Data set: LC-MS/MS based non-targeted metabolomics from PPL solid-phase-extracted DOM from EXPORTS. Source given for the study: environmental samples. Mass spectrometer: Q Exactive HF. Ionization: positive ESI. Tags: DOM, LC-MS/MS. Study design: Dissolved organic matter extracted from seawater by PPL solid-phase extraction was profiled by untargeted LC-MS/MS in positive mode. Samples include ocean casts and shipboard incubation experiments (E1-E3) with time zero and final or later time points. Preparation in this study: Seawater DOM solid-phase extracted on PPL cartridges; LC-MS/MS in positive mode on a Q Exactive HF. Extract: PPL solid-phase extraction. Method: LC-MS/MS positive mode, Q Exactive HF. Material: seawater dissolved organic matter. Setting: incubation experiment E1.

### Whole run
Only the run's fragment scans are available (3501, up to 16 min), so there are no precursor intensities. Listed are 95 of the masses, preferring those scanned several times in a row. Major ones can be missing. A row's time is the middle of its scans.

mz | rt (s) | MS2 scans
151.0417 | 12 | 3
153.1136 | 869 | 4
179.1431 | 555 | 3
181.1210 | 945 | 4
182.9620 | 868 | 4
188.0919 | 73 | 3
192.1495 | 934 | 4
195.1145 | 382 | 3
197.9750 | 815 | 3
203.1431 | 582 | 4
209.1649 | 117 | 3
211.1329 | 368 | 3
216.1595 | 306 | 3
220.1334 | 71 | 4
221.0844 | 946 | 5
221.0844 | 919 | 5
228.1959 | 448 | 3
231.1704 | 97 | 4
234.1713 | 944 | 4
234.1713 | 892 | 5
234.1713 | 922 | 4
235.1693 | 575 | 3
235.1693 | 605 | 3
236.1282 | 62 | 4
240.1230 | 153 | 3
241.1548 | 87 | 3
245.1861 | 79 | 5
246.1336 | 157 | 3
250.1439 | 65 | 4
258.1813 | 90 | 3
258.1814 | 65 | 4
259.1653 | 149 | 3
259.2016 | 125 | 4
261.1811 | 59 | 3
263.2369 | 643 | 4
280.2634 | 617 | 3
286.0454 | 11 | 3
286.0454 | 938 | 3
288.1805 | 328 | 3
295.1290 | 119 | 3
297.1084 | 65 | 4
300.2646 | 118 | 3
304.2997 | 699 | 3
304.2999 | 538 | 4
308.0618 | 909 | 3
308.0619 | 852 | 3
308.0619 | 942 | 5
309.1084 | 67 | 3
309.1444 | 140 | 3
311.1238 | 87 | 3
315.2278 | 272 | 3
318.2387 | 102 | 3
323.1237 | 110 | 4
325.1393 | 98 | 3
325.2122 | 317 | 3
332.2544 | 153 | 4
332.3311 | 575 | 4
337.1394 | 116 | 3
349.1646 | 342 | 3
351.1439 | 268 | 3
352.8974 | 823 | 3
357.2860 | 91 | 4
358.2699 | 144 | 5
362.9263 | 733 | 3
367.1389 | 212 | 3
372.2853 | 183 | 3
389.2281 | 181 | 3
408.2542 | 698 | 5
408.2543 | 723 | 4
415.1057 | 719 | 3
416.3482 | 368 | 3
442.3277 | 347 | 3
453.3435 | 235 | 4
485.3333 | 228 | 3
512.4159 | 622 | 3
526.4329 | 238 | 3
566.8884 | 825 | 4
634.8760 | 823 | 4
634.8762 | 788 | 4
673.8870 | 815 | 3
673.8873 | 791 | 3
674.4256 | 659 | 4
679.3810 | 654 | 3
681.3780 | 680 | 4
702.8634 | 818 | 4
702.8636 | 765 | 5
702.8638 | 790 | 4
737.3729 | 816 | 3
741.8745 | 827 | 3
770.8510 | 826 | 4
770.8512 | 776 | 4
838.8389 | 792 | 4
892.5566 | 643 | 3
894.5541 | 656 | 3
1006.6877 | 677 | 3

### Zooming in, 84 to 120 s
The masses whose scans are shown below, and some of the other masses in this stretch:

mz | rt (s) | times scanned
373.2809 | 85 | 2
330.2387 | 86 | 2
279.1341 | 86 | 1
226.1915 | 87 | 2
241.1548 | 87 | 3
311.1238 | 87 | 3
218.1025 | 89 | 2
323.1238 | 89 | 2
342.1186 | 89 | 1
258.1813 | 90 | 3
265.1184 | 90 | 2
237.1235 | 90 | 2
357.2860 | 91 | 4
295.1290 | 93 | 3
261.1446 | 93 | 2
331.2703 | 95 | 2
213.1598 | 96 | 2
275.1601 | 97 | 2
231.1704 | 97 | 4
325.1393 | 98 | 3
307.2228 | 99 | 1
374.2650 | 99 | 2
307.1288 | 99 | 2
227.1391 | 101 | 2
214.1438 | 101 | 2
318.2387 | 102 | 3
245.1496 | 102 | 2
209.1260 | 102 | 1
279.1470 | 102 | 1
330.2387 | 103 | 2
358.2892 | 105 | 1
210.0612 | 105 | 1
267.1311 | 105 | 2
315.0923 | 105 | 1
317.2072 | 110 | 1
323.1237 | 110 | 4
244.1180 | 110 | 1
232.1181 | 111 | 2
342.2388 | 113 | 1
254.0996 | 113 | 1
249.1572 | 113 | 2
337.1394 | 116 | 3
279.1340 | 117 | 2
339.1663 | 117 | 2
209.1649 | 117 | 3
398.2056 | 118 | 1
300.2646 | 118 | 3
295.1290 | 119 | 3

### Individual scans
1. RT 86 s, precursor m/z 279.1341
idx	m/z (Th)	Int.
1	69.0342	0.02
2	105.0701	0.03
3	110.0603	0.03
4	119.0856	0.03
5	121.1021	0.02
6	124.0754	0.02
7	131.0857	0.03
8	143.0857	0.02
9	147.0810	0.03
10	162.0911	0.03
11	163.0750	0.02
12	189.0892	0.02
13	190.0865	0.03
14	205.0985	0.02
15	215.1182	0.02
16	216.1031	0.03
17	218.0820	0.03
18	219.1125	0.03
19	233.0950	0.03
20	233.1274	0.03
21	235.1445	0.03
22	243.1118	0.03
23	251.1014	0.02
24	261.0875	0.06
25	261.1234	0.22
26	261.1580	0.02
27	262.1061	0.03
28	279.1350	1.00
Best ion formula, uncertain: C14H19N2O4+.
Fragment ions:
  m/z 69.0342 C4H5O+
  m/z 105.0701 C8H9+
  m/z 110.0603 C6H8NO+
  m/z 119.0856 C9H11+
  m/z 121.1021 C9H13+
  m/z 124.0754 C7H10NO+
  m/z 131.0857 C10H11+
  m/z 143.0857 C11H11+
  m/z 147.0810 C10H11O+
  m/z 162.0911 C10H12NO+
  m/z 163.0750 C10H11O2+
  m/z 190.0865 C11H12NO2+ (loss of C3H7NO2)
  m/z 205.0985 C11H13N2O2+ (loss of C3H6O2)
  m/z 215.1182 C13H15N2O+ (loss of CH2O2 + H2O)
  m/z 216.1031 C13H14NO2+ (loss of CH5NO2)
  m/z 218.0820 C12H12NO3+ (loss of C2H7NO)
  m/z 219.1125 C12H15N2O2+ (loss of C2H4O2)
  m/z 235.1445 C13H19N2O2+ (loss of CO2)
  m/z 261.1234 C14H17N2O3+ (loss of H2O)
  m/z 279.1350 precursor

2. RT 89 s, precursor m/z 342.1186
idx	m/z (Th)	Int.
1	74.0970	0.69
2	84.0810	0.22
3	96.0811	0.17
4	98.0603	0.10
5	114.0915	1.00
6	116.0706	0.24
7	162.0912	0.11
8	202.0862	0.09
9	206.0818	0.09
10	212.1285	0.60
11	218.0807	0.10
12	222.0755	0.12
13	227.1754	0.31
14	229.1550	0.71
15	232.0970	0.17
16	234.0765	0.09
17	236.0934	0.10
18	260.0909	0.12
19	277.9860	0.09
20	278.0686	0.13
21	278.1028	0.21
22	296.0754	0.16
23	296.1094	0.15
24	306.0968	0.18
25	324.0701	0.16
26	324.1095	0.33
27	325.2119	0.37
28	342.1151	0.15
Likely formula C15H19NO8 ([M+H]+, ion C15H20NO8+). A better scan would help confirm this.
Fragment ions:
  m/z 74.0970 C4H12N+
  m/z 84.0810 C5H10N+
  m/z 96.0811 C6H10N+
  m/z 98.0603 C5H8NO+
  m/z 114.0915 C6H12NO+
  m/z 116.0706 C5H10NO2+
  m/z 162.0912 C10H12NO+
  m/z 202.0862 C12H12NO2+
  m/z 206.0818 C11H12NO3+
  m/z 212.1285 C11H18NO3+
  m/z 218.0807 C12H12NO3+
  m/z 232.0970 C13H14NO3+
  m/z 234.0765 C12H12NO4+
  m/z 278.1028 C14H16NO5+ (loss of CH2O2 + H2O)
  m/z 324.1095 C15H18NO7+ (loss of H2O)

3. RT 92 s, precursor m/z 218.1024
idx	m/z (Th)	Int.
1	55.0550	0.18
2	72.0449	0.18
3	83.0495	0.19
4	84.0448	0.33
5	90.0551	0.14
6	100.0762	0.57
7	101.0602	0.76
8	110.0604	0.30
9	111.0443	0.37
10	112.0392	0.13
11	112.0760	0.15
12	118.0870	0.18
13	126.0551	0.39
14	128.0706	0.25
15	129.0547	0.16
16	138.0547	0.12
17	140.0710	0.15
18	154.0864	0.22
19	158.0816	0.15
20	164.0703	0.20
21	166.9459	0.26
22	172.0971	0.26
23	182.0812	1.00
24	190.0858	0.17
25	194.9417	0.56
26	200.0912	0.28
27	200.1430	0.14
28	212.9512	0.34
Likely formula C9H15NO5 ([M+H]+, ion C9H16NO5+).
Fragment ions:
  m/z 55.0550 C4H7+
  m/z 72.0449 C3H6NO+
  m/z 83.0495 C5H7O+
  m/z 84.0448 C4H6NO+
  m/z 90.0551 C3H8NO2+
  m/z 100.0762 C5H10NO+
  m/z 101.0602 C5H9O2+
  m/z 110.0604 C6H8NO+
  m/z 111.0443 C6H7O2+
  m/z 112.0392 C5H6NO2+
  m/z 112.0760 C6H10NO+
  m/z 118.0870 C5H12NO2+
  m/z 126.0551 C6H8NO2+ (loss of C3H8O3)
  m/z 128.0706 C6H10NO2+ (loss of C3H6O3)
  m/z 129.0547 C6H9O3+ (loss of C3H7NO2)
  m/z 138.0547 C7H8NO2+
  m/z 140.0710 C7H10NO2+ (loss of C2H6O3)
  m/z 154.0864 C8H12NO2+ (loss of CH2O2 + H2O)
  m/z 158.0816 C7H12NO3+ (loss of C2H4O2)
  m/z 164.0703 C9H10NO2+ (loss of 3 H2O)
  m/z 172.0971 C8H14NO3+ (loss of CH2O2)
  m/z 182.0812 C9H12NO3+ (loss of 2 H2O)

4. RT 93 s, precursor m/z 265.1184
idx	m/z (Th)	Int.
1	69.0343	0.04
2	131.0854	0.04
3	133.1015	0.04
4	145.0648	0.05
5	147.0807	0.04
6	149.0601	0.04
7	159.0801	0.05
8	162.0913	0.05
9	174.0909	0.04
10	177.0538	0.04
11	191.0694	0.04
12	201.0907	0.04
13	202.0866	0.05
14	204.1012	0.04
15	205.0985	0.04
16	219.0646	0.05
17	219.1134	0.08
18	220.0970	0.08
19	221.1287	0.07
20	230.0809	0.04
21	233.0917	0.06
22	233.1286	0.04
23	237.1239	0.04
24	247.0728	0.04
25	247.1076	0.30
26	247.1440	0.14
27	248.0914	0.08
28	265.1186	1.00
Composition C13H17N2O4+; not identified further.
Fragment ions:
  m/z 69.0343 C4H5O+
  m/z 131.0854 C10H11+
  m/z 133.1015 C10H13+
  m/z 145.0648 C10H9O+
  m/z 147.0807 C10H11O+
  m/z 149.0601 C9H9O2+
  m/z 159.0801 C11H11O+
  m/z 162.0913 C10H12NO+
  m/z 174.0909 C11H12NO+ (loss of C2H5NO3)
  m/z 202.0866 C12H12NO2+ (loss of CH5NO2)
  m/z 205.0985 C11H13N2O2+ (loss of C2H4O2)
  m/z 219.1134 C12H15N2O2+ (loss of CH2O2)
  m/z 220.0970 C12H14NO3+ (loss of CH3NO)
  m/z 221.1287 C12H17N2O2+ (loss of CO2)
  m/z 230.0809 C13H12NO3+ (loss of H2O + NH3)
  m/z 233.0917 C12H13N2O3+ (loss of CH4O)
  m/z 237.1239 C12H17N2O3+ (loss of CO)
  m/z 247.1076 C13H15N2O3+ (loss of H2O)
  m/z 248.0914 C13H14NO4+ (loss of NH3)
  m/z 265.1186 precursor

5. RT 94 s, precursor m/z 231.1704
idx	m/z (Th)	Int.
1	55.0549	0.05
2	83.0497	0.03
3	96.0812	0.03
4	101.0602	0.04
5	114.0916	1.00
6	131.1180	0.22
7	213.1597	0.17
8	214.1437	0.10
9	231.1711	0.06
Composition C11H23N2O3+; not identified further.
Fragment ions:
  m/z 55.0549 C4H7+
  m/z 114.0916 C6H12NO+
  m/z 131.1180 C6H15N2O+
  m/z 213.1597 C11H21N2O2+ (loss of H2O)
  m/z 214.1437 C11H20NO3+ (loss of NH3)
  m/z 231.1711 precursor
Candidates for C11H22N2O3 [M+H]+, with the chance of each:
  6-(5-hydroxypentanoylamino)hexanamide, NC(=O)CCCCCNC(=O)CCCCO, p=25%
  none of these, p=75%

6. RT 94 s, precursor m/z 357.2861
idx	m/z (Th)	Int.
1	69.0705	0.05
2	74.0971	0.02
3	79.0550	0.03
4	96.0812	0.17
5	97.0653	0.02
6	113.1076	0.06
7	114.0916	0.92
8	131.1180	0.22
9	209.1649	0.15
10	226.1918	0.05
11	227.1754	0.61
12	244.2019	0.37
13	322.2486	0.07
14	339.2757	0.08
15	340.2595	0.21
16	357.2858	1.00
Likely formula C18H36N4O3 ([M+H]+, ion C18H37N4O3+).
Fragment ions:
  m/z 69.0705 C5H9+
  m/z 96.0812 C6H10N+
  m/z 113.1076 C6H13N2+
  m/z 114.0916 C6H12NO+
  m/z 131.1180 C6H15N2O+
  m/z 209.1649 C12H21N2O+
  m/z 226.1918 C12H24N3O+
  m/z 227.1754 C12H23N2O2+
  m/z 244.2019 C12H26N3O2+
  m/z 339.2757 C18H35N4O2+ (loss of H2O)
  m/z 340.2595 C18H34N3O3+ (loss of NH3)
  m/z 357.2858 precursor
Candidates for C18H36N4O3 [M+H]+, with the chance of each:
  NCCCCCC(=O)NCCCCCC(=O)NCCCCCC(N)=O (in silico), p=21%
  none of these, p=79%

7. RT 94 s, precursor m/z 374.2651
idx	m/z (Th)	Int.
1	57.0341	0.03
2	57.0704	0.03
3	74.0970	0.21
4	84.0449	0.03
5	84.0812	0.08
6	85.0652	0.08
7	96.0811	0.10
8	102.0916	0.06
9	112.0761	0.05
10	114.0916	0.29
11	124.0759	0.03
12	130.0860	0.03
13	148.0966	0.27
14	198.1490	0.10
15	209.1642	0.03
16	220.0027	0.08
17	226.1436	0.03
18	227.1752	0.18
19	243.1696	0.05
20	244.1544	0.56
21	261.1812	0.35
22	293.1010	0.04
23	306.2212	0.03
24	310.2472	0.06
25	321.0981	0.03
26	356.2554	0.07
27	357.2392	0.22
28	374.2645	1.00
Likely formula C18H35N3O5 ([M+H]+, ion C18H36N3O5+).
Fragment ions:
  m/z 57.0341 C3H5O+
  m/z 57.0704 C4H9+
  m/z 74.0970 C4H12N+
  m/z 84.0449 C4H6NO+
  m/z 84.0812 C5H10N+
  m/z 85.0652 C5H9O+
  m/z 96.0811 C6H10N+
  m/z 102.0916 C5H12NO+
  m/z 112.0761 C6H10NO+
  m/z 114.0916 C6H12NO+
  m/z 124.0759 C7H10NO+
  m/z 130.0860 C6H12NO2+
  m/z 148.0966 C6H14NO3+
  m/z 198.1490 C11H20NO2+
  m/z 226.1436 C12H20NO3+
  m/z 227.1752 C12H23N2O2+
  m/z 244.1544 C12H22NO4+
  m/z 261.1812 C12H25N2O4+
  m/z 356.2554 C18H34N3O4+ (loss of H2O)
  m/z 357.2392 C18H33N2O5+ (loss of NH3)
  m/z 374.2645 precursor
Candidates for C18H35N3O5 [M+H]+, with the chance of each:
  NCCCCCC(=O)NCCCCCC(=O)NCCCCC(O)C(=O)O (in silico), p=14%
  none of these, p=86%

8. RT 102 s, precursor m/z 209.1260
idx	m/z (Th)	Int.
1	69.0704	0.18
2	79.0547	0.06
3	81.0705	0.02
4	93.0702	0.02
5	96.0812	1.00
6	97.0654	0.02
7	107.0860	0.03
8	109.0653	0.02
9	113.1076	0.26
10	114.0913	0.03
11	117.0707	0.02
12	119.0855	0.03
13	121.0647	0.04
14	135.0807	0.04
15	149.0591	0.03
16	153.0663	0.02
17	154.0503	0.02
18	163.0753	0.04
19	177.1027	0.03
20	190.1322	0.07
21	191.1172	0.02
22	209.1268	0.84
Likely formula C9H18N2O2 ([M+Na]+, ion C9H18N2NaO2+). Another ion of the same compound would help confirm this.
Fragment ions:
  m/z 69.0704 C5H9+
  m/z 79.0547 C6H7+
  m/z 96.0812 C6H10N+
  m/z 113.1076 C6H13N2+ (loss of C3H5NaO2)
  m/z 209.1268 precursor

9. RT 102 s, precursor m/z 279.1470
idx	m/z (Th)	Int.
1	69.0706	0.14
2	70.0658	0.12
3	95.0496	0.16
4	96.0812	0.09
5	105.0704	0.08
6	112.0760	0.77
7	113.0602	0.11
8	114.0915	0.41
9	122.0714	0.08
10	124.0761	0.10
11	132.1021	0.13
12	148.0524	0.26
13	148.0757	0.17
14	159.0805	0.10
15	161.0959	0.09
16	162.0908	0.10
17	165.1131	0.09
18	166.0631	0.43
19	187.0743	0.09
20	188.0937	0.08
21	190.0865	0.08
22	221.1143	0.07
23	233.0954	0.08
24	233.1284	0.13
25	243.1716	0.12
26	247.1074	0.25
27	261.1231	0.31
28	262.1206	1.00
Best ion formula, uncertain: C12H24ClN2O3+.
Fragment ions:
  m/z 69.0706 C5H9+
  m/z 70.0658 C4H8N+
  m/z 95.0496 C6H7O+
  m/z 96.0812 C6H10N+
  m/z 105.0704 C8H9+
  m/z 112.0760 C6H10NO+
  m/z 113.0602 C6H9O2+
  m/z 114.0915 C6H12NO+
  m/z 124.0761 C7H10NO+
  m/z 132.1021 C6H14NO2+
  m/z 148.0524 C6H11ClNO+
  m/z 148.0757 C9H10NO+
  m/z 166.0631 C6H13ClNO2+
  m/z 233.0954 C11H18ClO3+ (loss of CH6N2)
  m/z 243.1716 C12H23N2O3+ (loss of HCl)
  m/z 262.1206 C12H21ClNO3+ (loss of NH3)

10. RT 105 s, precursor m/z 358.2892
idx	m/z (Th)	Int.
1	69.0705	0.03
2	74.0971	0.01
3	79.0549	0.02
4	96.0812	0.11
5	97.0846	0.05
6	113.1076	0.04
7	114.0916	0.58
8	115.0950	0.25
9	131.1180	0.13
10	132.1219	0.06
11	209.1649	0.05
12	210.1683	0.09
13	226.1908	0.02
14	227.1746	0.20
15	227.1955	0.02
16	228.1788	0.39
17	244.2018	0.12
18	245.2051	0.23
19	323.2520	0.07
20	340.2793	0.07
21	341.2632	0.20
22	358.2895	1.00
Precursor loses NH3 to 341.2632, H2O to 340.2793, H2O + NH3 to 323.2520. Fragments with one fitting formula: 131.1180 C6H15N2O+, 114.0916 C6H12NO+, 113.1076 C6H13N2+, 96.0812 C6H10N+, 69.0705 C5H9+. No confident formula. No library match.

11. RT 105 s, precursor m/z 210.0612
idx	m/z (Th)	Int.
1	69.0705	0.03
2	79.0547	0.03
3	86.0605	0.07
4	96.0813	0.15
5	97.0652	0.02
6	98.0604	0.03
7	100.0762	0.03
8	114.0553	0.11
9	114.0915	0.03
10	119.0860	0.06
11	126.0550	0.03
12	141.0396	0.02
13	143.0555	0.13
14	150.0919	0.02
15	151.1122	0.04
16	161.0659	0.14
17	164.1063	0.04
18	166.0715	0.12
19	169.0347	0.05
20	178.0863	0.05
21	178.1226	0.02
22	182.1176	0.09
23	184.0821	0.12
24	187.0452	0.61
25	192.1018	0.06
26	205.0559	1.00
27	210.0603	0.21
Precursor loses CO2 to 166.0715. No confident formula. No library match.

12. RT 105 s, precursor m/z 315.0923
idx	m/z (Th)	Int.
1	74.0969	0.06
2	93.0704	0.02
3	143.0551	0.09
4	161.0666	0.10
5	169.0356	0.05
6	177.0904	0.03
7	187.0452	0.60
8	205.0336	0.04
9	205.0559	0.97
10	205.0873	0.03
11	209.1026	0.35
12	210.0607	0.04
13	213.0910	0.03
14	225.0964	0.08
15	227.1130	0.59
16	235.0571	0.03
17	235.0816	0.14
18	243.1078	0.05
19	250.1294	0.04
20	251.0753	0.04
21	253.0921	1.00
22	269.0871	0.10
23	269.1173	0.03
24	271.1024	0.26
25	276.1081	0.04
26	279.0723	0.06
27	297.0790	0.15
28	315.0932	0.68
Precursor loses CO2 to 271.1024, CH2O2 to 269.0871. Fragments with one fitting formula: 74.0969 C4H12N+. No confident formula. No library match.

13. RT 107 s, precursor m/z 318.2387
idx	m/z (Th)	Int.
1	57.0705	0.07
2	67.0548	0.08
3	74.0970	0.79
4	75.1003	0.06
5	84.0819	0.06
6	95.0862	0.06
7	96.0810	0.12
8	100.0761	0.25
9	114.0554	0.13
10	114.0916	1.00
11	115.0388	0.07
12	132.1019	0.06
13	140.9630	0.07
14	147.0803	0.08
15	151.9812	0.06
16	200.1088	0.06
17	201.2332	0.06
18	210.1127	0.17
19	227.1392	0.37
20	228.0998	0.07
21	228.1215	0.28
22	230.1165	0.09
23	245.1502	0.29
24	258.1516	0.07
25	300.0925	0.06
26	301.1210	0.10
Likely formula C15H28N2O4 ([M+NH4]+, ion C15H32N3O4+).
Fragment ions:
  m/z 57.0705 C4H9+
  m/z 67.0548 C5H7+
  m/z 74.0970 C4H12N+
  m/z 84.0819 C5H10N+
  m/z 95.0862 C7H11+
  m/z 96.0810 C6H10N+
  m/z 100.0761 C5H10NO+
  m/z 114.0554 C5H8NO2+
  m/z 114.0916 C6H12NO+
  m/z 115.0388 C5H7O3+
  m/z 132.1019 C6H14NO2+
  m/z 147.0803 C10H11O+
  m/z 201.2332 C12H29N2+
  m/z 245.1502 C11H21N2O4+ (loss of C4H11N)

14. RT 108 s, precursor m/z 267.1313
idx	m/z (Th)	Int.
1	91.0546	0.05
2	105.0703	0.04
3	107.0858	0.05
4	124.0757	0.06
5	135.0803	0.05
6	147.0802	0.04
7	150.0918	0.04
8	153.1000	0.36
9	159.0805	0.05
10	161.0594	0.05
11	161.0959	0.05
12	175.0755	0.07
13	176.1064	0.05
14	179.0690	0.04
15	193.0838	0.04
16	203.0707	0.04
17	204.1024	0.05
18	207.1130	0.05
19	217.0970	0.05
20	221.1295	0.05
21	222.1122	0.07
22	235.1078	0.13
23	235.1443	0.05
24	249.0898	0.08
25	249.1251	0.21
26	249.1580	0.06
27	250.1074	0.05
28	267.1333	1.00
Best ion formula, uncertain: C11H20N2NaO4+.
Fragment ions:
  m/z 91.0546 C7H7+
  m/z 105.0703 C8H9+
  m/z 107.0858 C8H11+
  m/z 124.0757 C7H10NO+
  m/z 135.0803 C9H11O+
  m/z 147.0802 C10H11O+
  m/z 150.0918 C9H12NO+
  m/z 153.1000 C6H14N2NaO+
  m/z 161.0594 C10H9O2+
  m/z 175.0755 C11H11O2+
  m/z 179.0690 C8H12NaO3+ (loss of C3H8N2O)
  m/z 193.0838 C9H14NaO3+ (loss of C2H6N2O)
  m/z 207.1130 C11H15N2O2+
  m/z 267.1333 precursor

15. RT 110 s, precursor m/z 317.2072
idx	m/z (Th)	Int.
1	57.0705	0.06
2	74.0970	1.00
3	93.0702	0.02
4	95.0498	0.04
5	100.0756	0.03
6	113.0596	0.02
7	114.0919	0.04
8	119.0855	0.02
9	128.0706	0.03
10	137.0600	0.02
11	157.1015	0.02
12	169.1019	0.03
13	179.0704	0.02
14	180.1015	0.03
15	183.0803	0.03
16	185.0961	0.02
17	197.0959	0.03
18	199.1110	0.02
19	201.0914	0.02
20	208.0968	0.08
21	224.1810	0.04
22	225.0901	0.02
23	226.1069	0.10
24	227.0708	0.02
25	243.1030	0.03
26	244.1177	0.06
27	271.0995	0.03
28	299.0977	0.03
Fragments with one fitting formula: 74.0970 C4H12N+. Tentative formulas, best first: C15H29N2O5+ 0.36. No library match.

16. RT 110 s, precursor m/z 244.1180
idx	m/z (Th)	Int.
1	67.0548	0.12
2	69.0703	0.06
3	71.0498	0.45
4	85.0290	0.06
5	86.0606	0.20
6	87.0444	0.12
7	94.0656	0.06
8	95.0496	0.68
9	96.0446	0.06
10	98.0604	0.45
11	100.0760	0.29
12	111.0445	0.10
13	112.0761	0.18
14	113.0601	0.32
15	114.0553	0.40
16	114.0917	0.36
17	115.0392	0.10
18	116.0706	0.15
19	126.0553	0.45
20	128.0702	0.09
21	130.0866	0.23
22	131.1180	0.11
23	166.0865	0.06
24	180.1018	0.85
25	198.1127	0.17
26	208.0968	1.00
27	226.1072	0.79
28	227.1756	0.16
Likely formula C11H17NO5 ([M+H]+, ion C11H18NO5+).
Fragment ions:
  m/z 67.0548 C5H7+
  m/z 69.0703 C5H9+
  m/z 71.0498 C4H7O+
  m/z 85.0290 C4H5O2+
  m/z 86.0606 C4H8NO+
  m/z 87.0444 C4H7O2+
  m/z 94.0656 C6H8N+
  m/z 95.0496 C6H7O+
  m/z 96.0446 C5H6NO+
  m/z 98.0604 C5H8NO+
  m/z 100.0760 C5H10NO+
  m/z 111.0445 C6H7O2+
  m/z 112.0761 C6H10NO+
  m/z 113.0601 C6H9O2+
  m/z 114.0553 C5H8NO2+
  m/z 114.0917 C6H12NO+
  m/z 115.0392 C5H7O3+
  m/z 116.0706 C5H10NO2+
  m/z 126.0553 C6H8NO2+
  m/z 128.0702 C6H10NO2+
  m/z 130.0866 C6H12NO2+
  m/z 166.0865 C9H12NO2+ (loss of C2H6O3)
  m/z 180.1018 C10H14NO2+ (loss of CH2O2 + H2O)
  m/z 198.1127 C10H16NO3+ (loss of CH2O2)
  m/z 208.0968 C11H14NO3+ (loss of 2 H2O)
  m/z 226.1072 C11H16NO4+ (loss of H2O)

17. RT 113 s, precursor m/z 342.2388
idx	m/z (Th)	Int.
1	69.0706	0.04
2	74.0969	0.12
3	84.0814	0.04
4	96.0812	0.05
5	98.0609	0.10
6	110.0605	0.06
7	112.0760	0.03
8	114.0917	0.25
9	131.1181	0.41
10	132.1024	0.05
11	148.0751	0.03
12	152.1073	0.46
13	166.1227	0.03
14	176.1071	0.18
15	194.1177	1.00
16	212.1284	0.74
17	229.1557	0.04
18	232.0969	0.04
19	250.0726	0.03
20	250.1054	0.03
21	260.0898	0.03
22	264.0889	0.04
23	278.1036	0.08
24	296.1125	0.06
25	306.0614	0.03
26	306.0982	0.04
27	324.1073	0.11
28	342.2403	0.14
Likely formula C17H31N3O4 ([M+H]+, ion C17H32N3O4+).
Fragment ions:
  m/z 74.0969 C4H12N+
  m/z 84.0814 C5H10N+
  m/z 96.0812 C6H10N+
  m/z 98.0609 C5H8NO+
  m/z 110.0605 C6H8NO+
  m/z 114.0917 C6H12NO+
  m/z 131.1181 C6H15N2O+
  m/z 132.1024 C6H14NO2+
  m/z 152.1073 C9H14NO+
  m/z 176.1071 C11H14NO+
  m/z 194.1177 C11H16NO2+
  m/z 212.1284 C11H18NO3+
  m/z 342.2403 precursor

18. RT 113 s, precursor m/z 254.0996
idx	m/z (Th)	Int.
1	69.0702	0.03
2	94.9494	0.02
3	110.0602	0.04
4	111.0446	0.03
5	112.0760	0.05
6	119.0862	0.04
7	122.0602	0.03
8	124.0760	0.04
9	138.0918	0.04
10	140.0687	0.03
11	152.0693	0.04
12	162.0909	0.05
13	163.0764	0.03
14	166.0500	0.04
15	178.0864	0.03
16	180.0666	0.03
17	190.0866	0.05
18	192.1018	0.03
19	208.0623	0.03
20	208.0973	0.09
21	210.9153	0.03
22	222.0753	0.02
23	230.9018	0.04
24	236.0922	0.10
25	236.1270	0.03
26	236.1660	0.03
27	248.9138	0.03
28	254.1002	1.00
Likely formula C10H17NO5 ([M+Na]+, ion C10H17NNaO5+). Another ion of the same compound would help confirm this.
Fragment ions:
  m/z 69.0702 C5H9+
  m/z 110.0602 C6H8NO+
  m/z 111.0446 C6H7O2+
  m/z 112.0760 C6H10NO+
  m/z 119.0862 C9H11+
  m/z 122.0602 C7H8NO+
  m/z 124.0760 C7H10NO+
  m/z 138.0918 C8H12NO+
  m/z 140.0687 C5H11NNaO2+
  m/z 152.0693 C6H11NNaO2+
  m/z 162.0909 C10H12NO+
  m/z 163.0764 C10H11O2+
  m/z 166.0500 C8H8NO3+
  m/z 178.0864 C10H12NO2+
  m/z 180.0666 C9H10NO3+
  m/z 254.1002 precursor

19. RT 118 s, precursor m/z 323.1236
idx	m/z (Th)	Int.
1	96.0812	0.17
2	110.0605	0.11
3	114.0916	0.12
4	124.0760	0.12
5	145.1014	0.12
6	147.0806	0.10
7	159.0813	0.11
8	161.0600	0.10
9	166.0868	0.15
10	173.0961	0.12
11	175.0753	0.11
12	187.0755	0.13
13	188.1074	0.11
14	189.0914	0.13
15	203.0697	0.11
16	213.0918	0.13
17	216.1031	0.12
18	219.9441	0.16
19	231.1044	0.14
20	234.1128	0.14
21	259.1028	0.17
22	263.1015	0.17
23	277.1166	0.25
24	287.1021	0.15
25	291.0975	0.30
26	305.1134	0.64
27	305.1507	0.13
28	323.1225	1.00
Precursor loses H2O to 305.1134, CH4O to 291.0975, 2 H2O to 287.1021. Fragments with one fitting formula: 173.0961 C12H13O+, 166.0868 C9H12NO2+, 124.0760 C7H10NO+, 114.0916 C6H12NO+, 110.0605 C6H8NO+, 96.0812 C6H10N+. No confident formula. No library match.

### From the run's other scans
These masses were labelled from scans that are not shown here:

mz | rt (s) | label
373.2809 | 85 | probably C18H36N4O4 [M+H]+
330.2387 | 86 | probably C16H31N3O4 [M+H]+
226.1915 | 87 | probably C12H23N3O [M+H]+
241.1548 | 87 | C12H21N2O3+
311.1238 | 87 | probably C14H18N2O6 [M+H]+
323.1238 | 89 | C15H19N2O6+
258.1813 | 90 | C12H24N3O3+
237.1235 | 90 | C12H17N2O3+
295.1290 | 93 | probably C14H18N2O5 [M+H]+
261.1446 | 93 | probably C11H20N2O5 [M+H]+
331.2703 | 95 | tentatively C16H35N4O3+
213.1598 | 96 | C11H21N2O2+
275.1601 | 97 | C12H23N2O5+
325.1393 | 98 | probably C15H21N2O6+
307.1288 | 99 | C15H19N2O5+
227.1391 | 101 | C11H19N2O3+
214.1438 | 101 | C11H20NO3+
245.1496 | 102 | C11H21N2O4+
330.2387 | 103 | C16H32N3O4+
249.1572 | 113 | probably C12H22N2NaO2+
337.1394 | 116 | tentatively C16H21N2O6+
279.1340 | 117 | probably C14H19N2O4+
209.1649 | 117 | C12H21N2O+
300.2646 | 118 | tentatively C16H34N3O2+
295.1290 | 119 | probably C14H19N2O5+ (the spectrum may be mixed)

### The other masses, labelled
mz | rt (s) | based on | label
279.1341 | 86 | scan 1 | tentatively C14H19N2O4+
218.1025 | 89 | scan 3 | probably C9H15NO5 [M+H]+
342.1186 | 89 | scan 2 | probably C15H19NO8 [M+H]+
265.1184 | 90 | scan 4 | C13H17N2O4+
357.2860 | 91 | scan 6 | probably C18H36N4O3 [M+H]+
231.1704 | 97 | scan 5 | C11H23N2O3+
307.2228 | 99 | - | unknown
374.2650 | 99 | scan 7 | probably C18H35N3O5 [M+H]+
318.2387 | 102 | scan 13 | probably C15H28N2O4 [M+NH4]+
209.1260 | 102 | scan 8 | probably C9H18N2O2 [M+Na]+
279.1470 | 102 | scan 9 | tentatively C12H24ClN2O3+
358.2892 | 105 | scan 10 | unknown
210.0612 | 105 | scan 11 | unknown
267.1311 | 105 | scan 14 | tentatively C11H20N2NaO4+
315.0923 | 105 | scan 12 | unknown
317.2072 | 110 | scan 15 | unknown
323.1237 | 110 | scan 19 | unknown
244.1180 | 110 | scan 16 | probably C11H17NO5 [M+H]+
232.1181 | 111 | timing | probably [M+H]+ of the molecule that gives 254.0996 (C10H17NO5)
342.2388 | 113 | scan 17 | probably C17H31N3O4 [M+H]+
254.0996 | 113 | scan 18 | probably C10H17NO5 [M+Na]+
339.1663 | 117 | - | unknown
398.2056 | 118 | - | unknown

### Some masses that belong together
- At 113 s, 2 masses probably come from one molecule, C10H17NO5: 254.0996 [M+Na]+ and 232.1181 [M+H]+.